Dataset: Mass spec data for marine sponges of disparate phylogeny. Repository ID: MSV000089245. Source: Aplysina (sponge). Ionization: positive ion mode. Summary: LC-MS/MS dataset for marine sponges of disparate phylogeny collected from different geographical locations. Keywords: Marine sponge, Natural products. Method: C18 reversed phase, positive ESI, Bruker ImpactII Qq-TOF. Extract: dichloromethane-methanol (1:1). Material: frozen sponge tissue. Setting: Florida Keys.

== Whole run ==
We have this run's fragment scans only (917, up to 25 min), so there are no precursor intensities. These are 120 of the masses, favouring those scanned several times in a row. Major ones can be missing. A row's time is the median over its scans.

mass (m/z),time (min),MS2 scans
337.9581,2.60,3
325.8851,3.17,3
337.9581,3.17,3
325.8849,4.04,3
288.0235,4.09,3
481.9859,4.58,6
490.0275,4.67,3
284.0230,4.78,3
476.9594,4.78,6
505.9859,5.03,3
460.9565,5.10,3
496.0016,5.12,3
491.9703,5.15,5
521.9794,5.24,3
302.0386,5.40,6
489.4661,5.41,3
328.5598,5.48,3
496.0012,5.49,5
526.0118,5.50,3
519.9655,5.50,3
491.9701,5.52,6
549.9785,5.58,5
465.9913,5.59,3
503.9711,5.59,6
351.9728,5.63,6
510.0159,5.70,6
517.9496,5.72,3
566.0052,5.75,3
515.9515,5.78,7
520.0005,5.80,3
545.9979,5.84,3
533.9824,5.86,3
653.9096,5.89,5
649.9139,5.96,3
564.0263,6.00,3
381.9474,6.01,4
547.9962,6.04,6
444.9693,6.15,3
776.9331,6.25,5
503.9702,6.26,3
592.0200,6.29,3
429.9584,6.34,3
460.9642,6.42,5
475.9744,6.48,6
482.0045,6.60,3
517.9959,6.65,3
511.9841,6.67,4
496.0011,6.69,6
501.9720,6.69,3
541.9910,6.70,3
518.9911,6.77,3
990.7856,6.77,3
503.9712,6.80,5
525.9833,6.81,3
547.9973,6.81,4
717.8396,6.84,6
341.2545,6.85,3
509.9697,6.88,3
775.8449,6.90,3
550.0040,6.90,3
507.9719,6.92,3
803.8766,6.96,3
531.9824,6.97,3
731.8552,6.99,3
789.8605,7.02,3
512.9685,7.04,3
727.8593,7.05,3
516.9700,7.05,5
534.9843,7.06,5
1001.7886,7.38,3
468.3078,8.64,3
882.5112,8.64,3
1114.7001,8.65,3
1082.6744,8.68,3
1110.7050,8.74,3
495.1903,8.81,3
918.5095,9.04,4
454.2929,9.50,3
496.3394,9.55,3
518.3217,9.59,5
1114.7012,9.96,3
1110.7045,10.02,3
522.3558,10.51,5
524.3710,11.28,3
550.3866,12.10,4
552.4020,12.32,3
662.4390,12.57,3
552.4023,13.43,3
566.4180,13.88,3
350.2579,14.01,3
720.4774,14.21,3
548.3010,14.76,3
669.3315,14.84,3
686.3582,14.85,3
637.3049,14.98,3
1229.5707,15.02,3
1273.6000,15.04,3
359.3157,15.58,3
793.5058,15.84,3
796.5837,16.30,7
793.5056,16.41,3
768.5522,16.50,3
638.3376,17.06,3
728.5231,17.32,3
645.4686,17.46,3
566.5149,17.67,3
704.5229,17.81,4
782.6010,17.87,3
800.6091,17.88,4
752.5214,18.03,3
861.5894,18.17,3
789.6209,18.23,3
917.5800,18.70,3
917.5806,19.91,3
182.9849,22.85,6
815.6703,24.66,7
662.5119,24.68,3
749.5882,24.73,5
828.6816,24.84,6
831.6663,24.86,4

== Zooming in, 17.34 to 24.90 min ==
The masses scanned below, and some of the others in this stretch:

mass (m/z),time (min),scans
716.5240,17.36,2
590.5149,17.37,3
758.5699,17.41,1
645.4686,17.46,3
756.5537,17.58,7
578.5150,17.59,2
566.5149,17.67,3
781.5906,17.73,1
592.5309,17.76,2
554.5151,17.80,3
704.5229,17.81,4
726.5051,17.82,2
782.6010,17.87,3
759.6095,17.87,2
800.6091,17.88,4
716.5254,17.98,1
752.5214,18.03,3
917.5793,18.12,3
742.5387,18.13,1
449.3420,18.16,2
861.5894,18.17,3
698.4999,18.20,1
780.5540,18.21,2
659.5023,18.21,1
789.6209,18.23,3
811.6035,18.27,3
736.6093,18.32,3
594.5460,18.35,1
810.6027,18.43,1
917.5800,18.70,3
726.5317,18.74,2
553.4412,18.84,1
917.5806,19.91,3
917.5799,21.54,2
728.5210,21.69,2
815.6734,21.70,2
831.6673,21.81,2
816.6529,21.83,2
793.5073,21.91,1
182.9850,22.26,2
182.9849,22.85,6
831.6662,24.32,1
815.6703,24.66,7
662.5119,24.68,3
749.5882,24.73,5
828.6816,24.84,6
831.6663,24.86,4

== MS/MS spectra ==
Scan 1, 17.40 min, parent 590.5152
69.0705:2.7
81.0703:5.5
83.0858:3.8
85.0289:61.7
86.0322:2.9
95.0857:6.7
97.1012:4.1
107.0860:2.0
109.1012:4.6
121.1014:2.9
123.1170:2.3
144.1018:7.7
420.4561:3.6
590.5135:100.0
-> Tentative formulas, best first: C37H68NO4+ 0.74. If C37H68NO4+: fragment formulas: 420.4561 C29H58N+, 121.1014 C9H13+, 109.1012 C8H13+, 97.1012 C7H13+, 95.0857 C7H11+, 85.0289 C4H5O2+, 83.0858 C6H11+, 81.0703 C6H9+, 69.0705 C5H9+. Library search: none.

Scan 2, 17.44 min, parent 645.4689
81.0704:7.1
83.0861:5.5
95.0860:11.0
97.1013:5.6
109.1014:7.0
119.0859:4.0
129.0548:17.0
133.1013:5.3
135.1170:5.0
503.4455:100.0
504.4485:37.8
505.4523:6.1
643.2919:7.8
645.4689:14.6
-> Best ion formula, uncertain: C37H66NaO7+. Estimated probability 0.52.
Annotated peaks: m/z 81.0704 C6H9+; m/z 83.0861 C6H11+; m/z 95.0860 C7H11+; m/z 97.1013 C7H13+; m/z 109.1014 C8H13+; m/z 129.0548 C6H9O3+; m/z 133.1013 C10H13+; m/z 135.1170 C10H15+; m/z 645.4689 C37H66NaO7+ (precursor)

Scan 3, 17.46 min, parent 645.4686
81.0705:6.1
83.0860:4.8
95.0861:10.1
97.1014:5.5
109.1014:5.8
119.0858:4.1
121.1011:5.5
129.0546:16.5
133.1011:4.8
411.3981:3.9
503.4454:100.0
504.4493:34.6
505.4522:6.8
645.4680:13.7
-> Best ion formula, uncertain: C37H66NaO7+. Estimated probability 0.52.
Annotated peaks: m/z 81.0705 C6H9+; m/z 83.0860 C6H11+; m/z 95.0861 C7H11+; m/z 97.1014 C7H13+; m/z 109.1014 C8H13+; m/z 119.0858 C9H11+; m/z 121.1011 C9H13+; m/z 129.0546 C6H9O3+; m/z 133.1011 C10H13+; m/z 645.4680 C37H66NaO7+ (precursor)

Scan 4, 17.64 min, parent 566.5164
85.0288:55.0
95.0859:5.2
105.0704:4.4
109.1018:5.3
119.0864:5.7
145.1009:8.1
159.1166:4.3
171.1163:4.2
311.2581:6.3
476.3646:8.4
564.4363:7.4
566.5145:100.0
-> By mass alone: 171.1163 C13H15+, 159.1166 C12H15+, 145.1009 C11H13+, 109.1018 C8H13+, 105.0704 C8H9+, 95.0859 C7H11+, 85.0288 C4H5O2+. Formula: undetermined. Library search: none.

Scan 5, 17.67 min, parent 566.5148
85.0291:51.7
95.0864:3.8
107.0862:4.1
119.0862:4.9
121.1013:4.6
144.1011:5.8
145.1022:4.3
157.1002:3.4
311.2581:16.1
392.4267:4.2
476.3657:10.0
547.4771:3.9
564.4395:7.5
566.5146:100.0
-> By mass alone: 121.1013 C9H13+, 119.0862 C9H11+, 107.0862 C8H11+. Tentative formulas, best first: C35H68NO4+ 0.41. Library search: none.

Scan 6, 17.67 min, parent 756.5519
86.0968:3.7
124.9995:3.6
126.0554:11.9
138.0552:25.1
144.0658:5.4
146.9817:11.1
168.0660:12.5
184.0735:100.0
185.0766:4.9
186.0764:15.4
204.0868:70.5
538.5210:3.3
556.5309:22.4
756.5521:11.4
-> Ion C42H79NO8P+, likely [M+H]+ of C42H78NO8P; structure open. Estimated probability 0.91. Class: Glycerophospholipids. This scan alone may not settle the call.
Annotated peaks: m/z 126.0554 C6H8NO2+; m/z 138.0552 C7H8NO2+; m/z 144.0658 C6H10NO3+; m/z 168.0660 C8H10NO3+; m/z 184.0735 C5H15NO4P+; m/z 204.0868 C8H14NO5+; m/z 556.5309 C34H70NO4+; m/z 756.5521 C42H79NO8P+ (precursor)

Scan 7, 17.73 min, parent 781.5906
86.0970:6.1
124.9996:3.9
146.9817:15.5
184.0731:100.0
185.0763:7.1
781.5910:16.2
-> Best ion formula, uncertain: C45H83NO7P+.

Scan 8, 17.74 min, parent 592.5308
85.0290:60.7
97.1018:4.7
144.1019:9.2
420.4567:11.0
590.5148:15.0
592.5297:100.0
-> Tentatively the lipid CAR 30:2 (C37H69NO4, [M+H]+). Estimated probability 0.74.
Annotated peaks: m/z 85.0290 C4H5O2+; m/z 97.1018 C7H13+; m/z 144.1019 C7H14NO2+; m/z 420.4567 C29H58N+; m/z 592.5297 C37H70NO4+ (precursor)

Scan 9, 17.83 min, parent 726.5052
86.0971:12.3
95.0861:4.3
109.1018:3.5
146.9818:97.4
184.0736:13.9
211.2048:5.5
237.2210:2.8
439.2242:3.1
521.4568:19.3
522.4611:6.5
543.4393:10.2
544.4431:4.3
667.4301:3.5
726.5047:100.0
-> Likely the lipid PC 30:1 (C38H74NO8P, [M+Na]+). This scan alone may not settle the call. Estimated probability 0.82.
Annotated peaks: m/z 86.0971 C5H12N+; m/z 95.0861 C7H11+; m/z 146.9818 C2H5NaO4P+; m/z 211.2048 C14H27O+; m/z 521.4568 C33H61O4+; m/z 726.5047 C38H74NNaO8P+ (precursor)

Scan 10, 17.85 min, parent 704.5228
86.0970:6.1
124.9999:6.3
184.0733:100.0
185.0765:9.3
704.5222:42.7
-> Elutes with scan 9, and the two masses fit one molecule, C38H74NO8P, as [M+Na]+ there and [M+H]+ here. Level 3: PC 30:1 | C38H74NO8P | [M+H]+.
Annotated peaks: m/z 86.0970 C5H12N+; m/z 124.9999 C2H6O4P+; m/z 184.0733 C5H15NO4P+; m/z 704.5222 C38H75NO8P+ (precursor)

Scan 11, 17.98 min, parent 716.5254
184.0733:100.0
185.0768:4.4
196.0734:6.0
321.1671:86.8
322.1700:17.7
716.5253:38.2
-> Best ion formula, uncertain: C39H75NO8P+. This scan alone may not settle the call.

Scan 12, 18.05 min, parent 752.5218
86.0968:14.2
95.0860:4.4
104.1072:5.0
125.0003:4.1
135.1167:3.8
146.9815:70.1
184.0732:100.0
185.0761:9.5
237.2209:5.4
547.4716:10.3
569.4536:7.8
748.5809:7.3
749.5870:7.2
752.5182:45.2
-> Best ion formula, uncertain: C40H76NNaO8P+. Estimated probability 0.89. Class: Glycerophospholipids.
Annotated peaks: m/z 86.0968 C5H12N+; m/z 95.0860 C7H11+; m/z 104.1072 C5H14NO+; m/z 146.9815 C2H5NaO4P+; m/z 237.2209 C16H29O+; m/z 752.5182 C40H76NNaO8P+ (precursor)

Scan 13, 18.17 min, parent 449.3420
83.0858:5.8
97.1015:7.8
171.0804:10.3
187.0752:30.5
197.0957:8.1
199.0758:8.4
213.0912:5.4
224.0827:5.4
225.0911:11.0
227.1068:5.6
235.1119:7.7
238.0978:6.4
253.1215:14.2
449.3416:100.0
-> Best ion formula, uncertain: C31H45O2+. Estimated probability 0.88. Class: Prenol lipids.
Annotated peaks: m/z 83.0858 C6H11+; m/z 97.1015 C7H13+; m/z 171.0804 C12H11O+; m/z 187.0752 C12H11O2+; m/z 197.0957 C14H13O+; m/z 199.0758 C13H11O2+; m/z 213.0912 C14H13O2+; m/z 224.0827 C15H12O2+•; m/z 225.0911 C15H13O2+; m/z 227.1068 C15H15O2+; m/z 235.1119 C17H15O+; m/z 253.1215 C17H17O2+; m/z 449.3416 C31H45O2+ (precursor)

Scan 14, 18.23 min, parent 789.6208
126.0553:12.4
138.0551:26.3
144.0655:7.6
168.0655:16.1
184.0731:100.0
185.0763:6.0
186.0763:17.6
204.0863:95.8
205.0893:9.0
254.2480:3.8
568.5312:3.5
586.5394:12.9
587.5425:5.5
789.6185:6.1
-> By mass alone: 168.0655 C8H10NO3+, 144.0655 C6H10NO3+, 138.0551 C7H8NO2+, 126.0553 C6H8NO2+. Formula: undetermined. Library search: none.

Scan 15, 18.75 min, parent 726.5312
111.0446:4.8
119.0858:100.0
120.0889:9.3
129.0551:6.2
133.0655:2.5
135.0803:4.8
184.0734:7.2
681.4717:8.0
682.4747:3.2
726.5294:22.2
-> By mass alone: 129.0551 C6H9O3+, 119.0858 C9H11+. Formula: undetermined. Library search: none.

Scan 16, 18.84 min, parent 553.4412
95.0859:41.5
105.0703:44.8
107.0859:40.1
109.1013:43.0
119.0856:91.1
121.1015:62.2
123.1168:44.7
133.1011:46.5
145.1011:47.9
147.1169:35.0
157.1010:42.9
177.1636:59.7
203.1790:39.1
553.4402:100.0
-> Best ion formula, uncertain: C40H57O+. Estimated probability 0.84. Class: Prenol lipids.
Ranked candidates for C40H56O [M+H]+: beta-Cryptoxanthin, CC(C=CC=C(C)C=CC1=C(C)CCCC1(C)C)=CC=CC=C(C)C=CC=C(C)C=CC1=C(C)CC(O)CC1(C)C (0.28); Rubixanthin, CC(C)=CCCC(C)=CC=CC(C)=CC=CC(C)=CC=CC=C(C)C=CC=C(C)C=CC1=C(C)CC(O)CC1(C)C (0.11); Zeinoxanthin, CC(C=CC=C(C)C=CC1=C(C)CC(O)CC1(C)C)=CC=CC=C(C)C=CC=C(C)C=CC1C(C)=CCCC1(C)C (0.07); not listed (0.54)
Annotated peaks: m/z 95.0859 C7H11+; m/z 105.0703 C8H9+; m/z 107.0859 C8H11+; m/z 109.1013 C8H13+; m/z 119.0856 C9H11+; m/z 121.1015 C9H13+; m/z 123.1168 C9H15+; m/z 133.1011 C10H13+; m/z 145.1011 C11H13+; m/z 147.1169 C11H15+; m/z 157.1010 C12H13+; m/z 177.1636 C13H21+; m/z 203.1790 C15H23+; m/z 553.4402 C40H57O+ (precursor)

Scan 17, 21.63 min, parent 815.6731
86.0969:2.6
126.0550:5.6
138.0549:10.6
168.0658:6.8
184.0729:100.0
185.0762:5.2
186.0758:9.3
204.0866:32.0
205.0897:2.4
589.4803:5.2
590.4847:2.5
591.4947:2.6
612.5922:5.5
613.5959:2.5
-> By mass alone: 168.0658 C8H10NO3+, 138.0549 C7H8NO2+, 126.0550 C6H8NO2+. Formula: undetermined. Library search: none.

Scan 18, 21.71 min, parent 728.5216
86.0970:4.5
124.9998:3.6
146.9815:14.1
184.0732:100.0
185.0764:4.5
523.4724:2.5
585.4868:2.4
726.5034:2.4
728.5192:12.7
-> Best ion formula, uncertain: C38H76NNaO8P+. Estimated probability 0.87. Class: Glycerophospholipids.
Annotated peaks: m/z 86.0970 C5H12N+; m/z 146.9815 C2H5NaO4P+; m/z 728.5192 C38H76NNaO8P+ (precursor)

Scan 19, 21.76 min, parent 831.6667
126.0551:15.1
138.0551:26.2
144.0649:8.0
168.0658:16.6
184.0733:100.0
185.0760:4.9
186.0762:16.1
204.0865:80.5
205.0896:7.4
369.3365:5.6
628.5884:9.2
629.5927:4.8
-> By mass alone: 168.0658 C8H10NO3+, 138.0551 C7H8NO2+, 126.0551 C6H8NO2+. Formula: undetermined. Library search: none.

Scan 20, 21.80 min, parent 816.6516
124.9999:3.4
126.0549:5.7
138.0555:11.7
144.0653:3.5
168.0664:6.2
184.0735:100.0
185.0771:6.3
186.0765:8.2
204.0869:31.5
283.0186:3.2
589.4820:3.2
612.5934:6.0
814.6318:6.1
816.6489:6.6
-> By mass alone: 138.0555 C7H8NO2+, 126.0549 C6H8NO2+. Formula: undetermined. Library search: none.

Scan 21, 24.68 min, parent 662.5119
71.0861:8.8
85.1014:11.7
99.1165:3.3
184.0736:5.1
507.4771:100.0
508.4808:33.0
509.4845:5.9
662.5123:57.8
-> Best ion formula, uncertain: C36H73NO7P+. Estimated probability 0.84. Class: Glycerophospholipids.
Annotated peaks: m/z 71.0861 C5H11+; m/z 85.1014 C6H13+; m/z 184.0736 C5H15NO4P+; m/z 507.4771 C33H63O3+; m/z 662.5123 C36H73NO7P+ (precursor)

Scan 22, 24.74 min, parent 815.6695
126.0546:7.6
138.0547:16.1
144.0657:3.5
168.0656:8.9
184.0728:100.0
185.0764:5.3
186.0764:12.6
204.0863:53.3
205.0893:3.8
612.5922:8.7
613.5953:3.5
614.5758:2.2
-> By mass alone: 168.0656 C8H10NO3+, 138.0547 C7H8NO2+. Formula: undetermined. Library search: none.

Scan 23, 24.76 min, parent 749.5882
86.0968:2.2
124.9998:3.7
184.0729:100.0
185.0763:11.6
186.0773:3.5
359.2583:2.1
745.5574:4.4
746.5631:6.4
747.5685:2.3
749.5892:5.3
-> Ion C41H83NO8P+, likely [M+H]+ of C41H82NO8P; structure open. Estimated probability 0.79. Class: Glycerophospholipids. What was isolated is the M+1 isotope of that ion.

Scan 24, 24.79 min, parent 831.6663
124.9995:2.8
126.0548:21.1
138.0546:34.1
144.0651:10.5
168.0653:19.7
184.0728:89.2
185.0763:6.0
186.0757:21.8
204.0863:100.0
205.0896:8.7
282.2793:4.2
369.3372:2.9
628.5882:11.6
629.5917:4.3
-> Neutral losses: C8H13NO5 to 628.5882. By mass alone: 168.0653 C8H10NO3+, 144.0651 C6H10NO3+, 126.0548 C6H8NO2+. Formula: undetermined. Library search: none.

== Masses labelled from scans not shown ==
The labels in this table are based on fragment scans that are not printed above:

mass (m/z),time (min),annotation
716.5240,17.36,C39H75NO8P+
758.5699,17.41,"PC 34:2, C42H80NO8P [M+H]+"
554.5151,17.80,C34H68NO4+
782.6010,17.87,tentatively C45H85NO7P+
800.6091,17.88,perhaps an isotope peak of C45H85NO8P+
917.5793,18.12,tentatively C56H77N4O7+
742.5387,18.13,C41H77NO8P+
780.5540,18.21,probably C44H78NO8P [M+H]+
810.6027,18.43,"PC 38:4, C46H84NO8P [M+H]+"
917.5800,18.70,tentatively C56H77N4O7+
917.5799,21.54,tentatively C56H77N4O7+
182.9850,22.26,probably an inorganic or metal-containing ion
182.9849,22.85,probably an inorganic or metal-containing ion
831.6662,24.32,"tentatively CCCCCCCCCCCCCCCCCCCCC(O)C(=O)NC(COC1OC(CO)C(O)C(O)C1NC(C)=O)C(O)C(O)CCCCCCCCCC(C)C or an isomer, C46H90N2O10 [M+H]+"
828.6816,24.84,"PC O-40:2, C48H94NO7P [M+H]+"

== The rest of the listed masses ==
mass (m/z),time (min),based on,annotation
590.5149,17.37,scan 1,unlabelled
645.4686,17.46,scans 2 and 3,tentatively C37H66NaO7+
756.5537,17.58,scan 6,probably C42H78NO8P [M+H]+
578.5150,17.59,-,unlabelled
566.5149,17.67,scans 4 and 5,unlabelled
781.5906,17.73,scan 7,perhaps an isotope peak of C45H83NO7P+
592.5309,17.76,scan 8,"tentatively CAR 30:2, C37H69NO4 [M+H]+"
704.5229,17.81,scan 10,"PC 30:1, C38H74NO8P [M+H]+"
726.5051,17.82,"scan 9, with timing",probably [M+Na]+ of the molecule that gives 704.5229 (PC 30:1)
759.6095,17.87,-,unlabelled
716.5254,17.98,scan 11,tentatively C39H75NO8P+
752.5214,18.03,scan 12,tentatively C40H76NNaO8P+
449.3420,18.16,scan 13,tentatively C31H45O2+
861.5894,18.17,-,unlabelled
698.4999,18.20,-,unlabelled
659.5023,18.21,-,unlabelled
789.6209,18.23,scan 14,unlabelled
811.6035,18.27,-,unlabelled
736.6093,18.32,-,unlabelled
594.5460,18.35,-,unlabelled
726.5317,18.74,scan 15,unlabelled
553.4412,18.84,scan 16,tentatively C40H57O+
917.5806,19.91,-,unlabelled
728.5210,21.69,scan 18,tentatively C38H76NNaO8P+
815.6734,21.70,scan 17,unlabelled
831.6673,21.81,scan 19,unlabelled
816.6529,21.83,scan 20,unlabelled
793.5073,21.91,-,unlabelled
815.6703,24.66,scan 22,unlabelled
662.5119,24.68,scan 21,tentatively C36H73NO7P+
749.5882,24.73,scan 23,perhaps an isotope peak of C41H83NO8P+
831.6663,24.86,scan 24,unlabelled

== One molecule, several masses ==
- At 17.81 min, 2 masses probably come from one molecule, PC 30:1 (C38H74NO8P): 704.5229 [M+H]+ and 726.5051 [M+Na]+.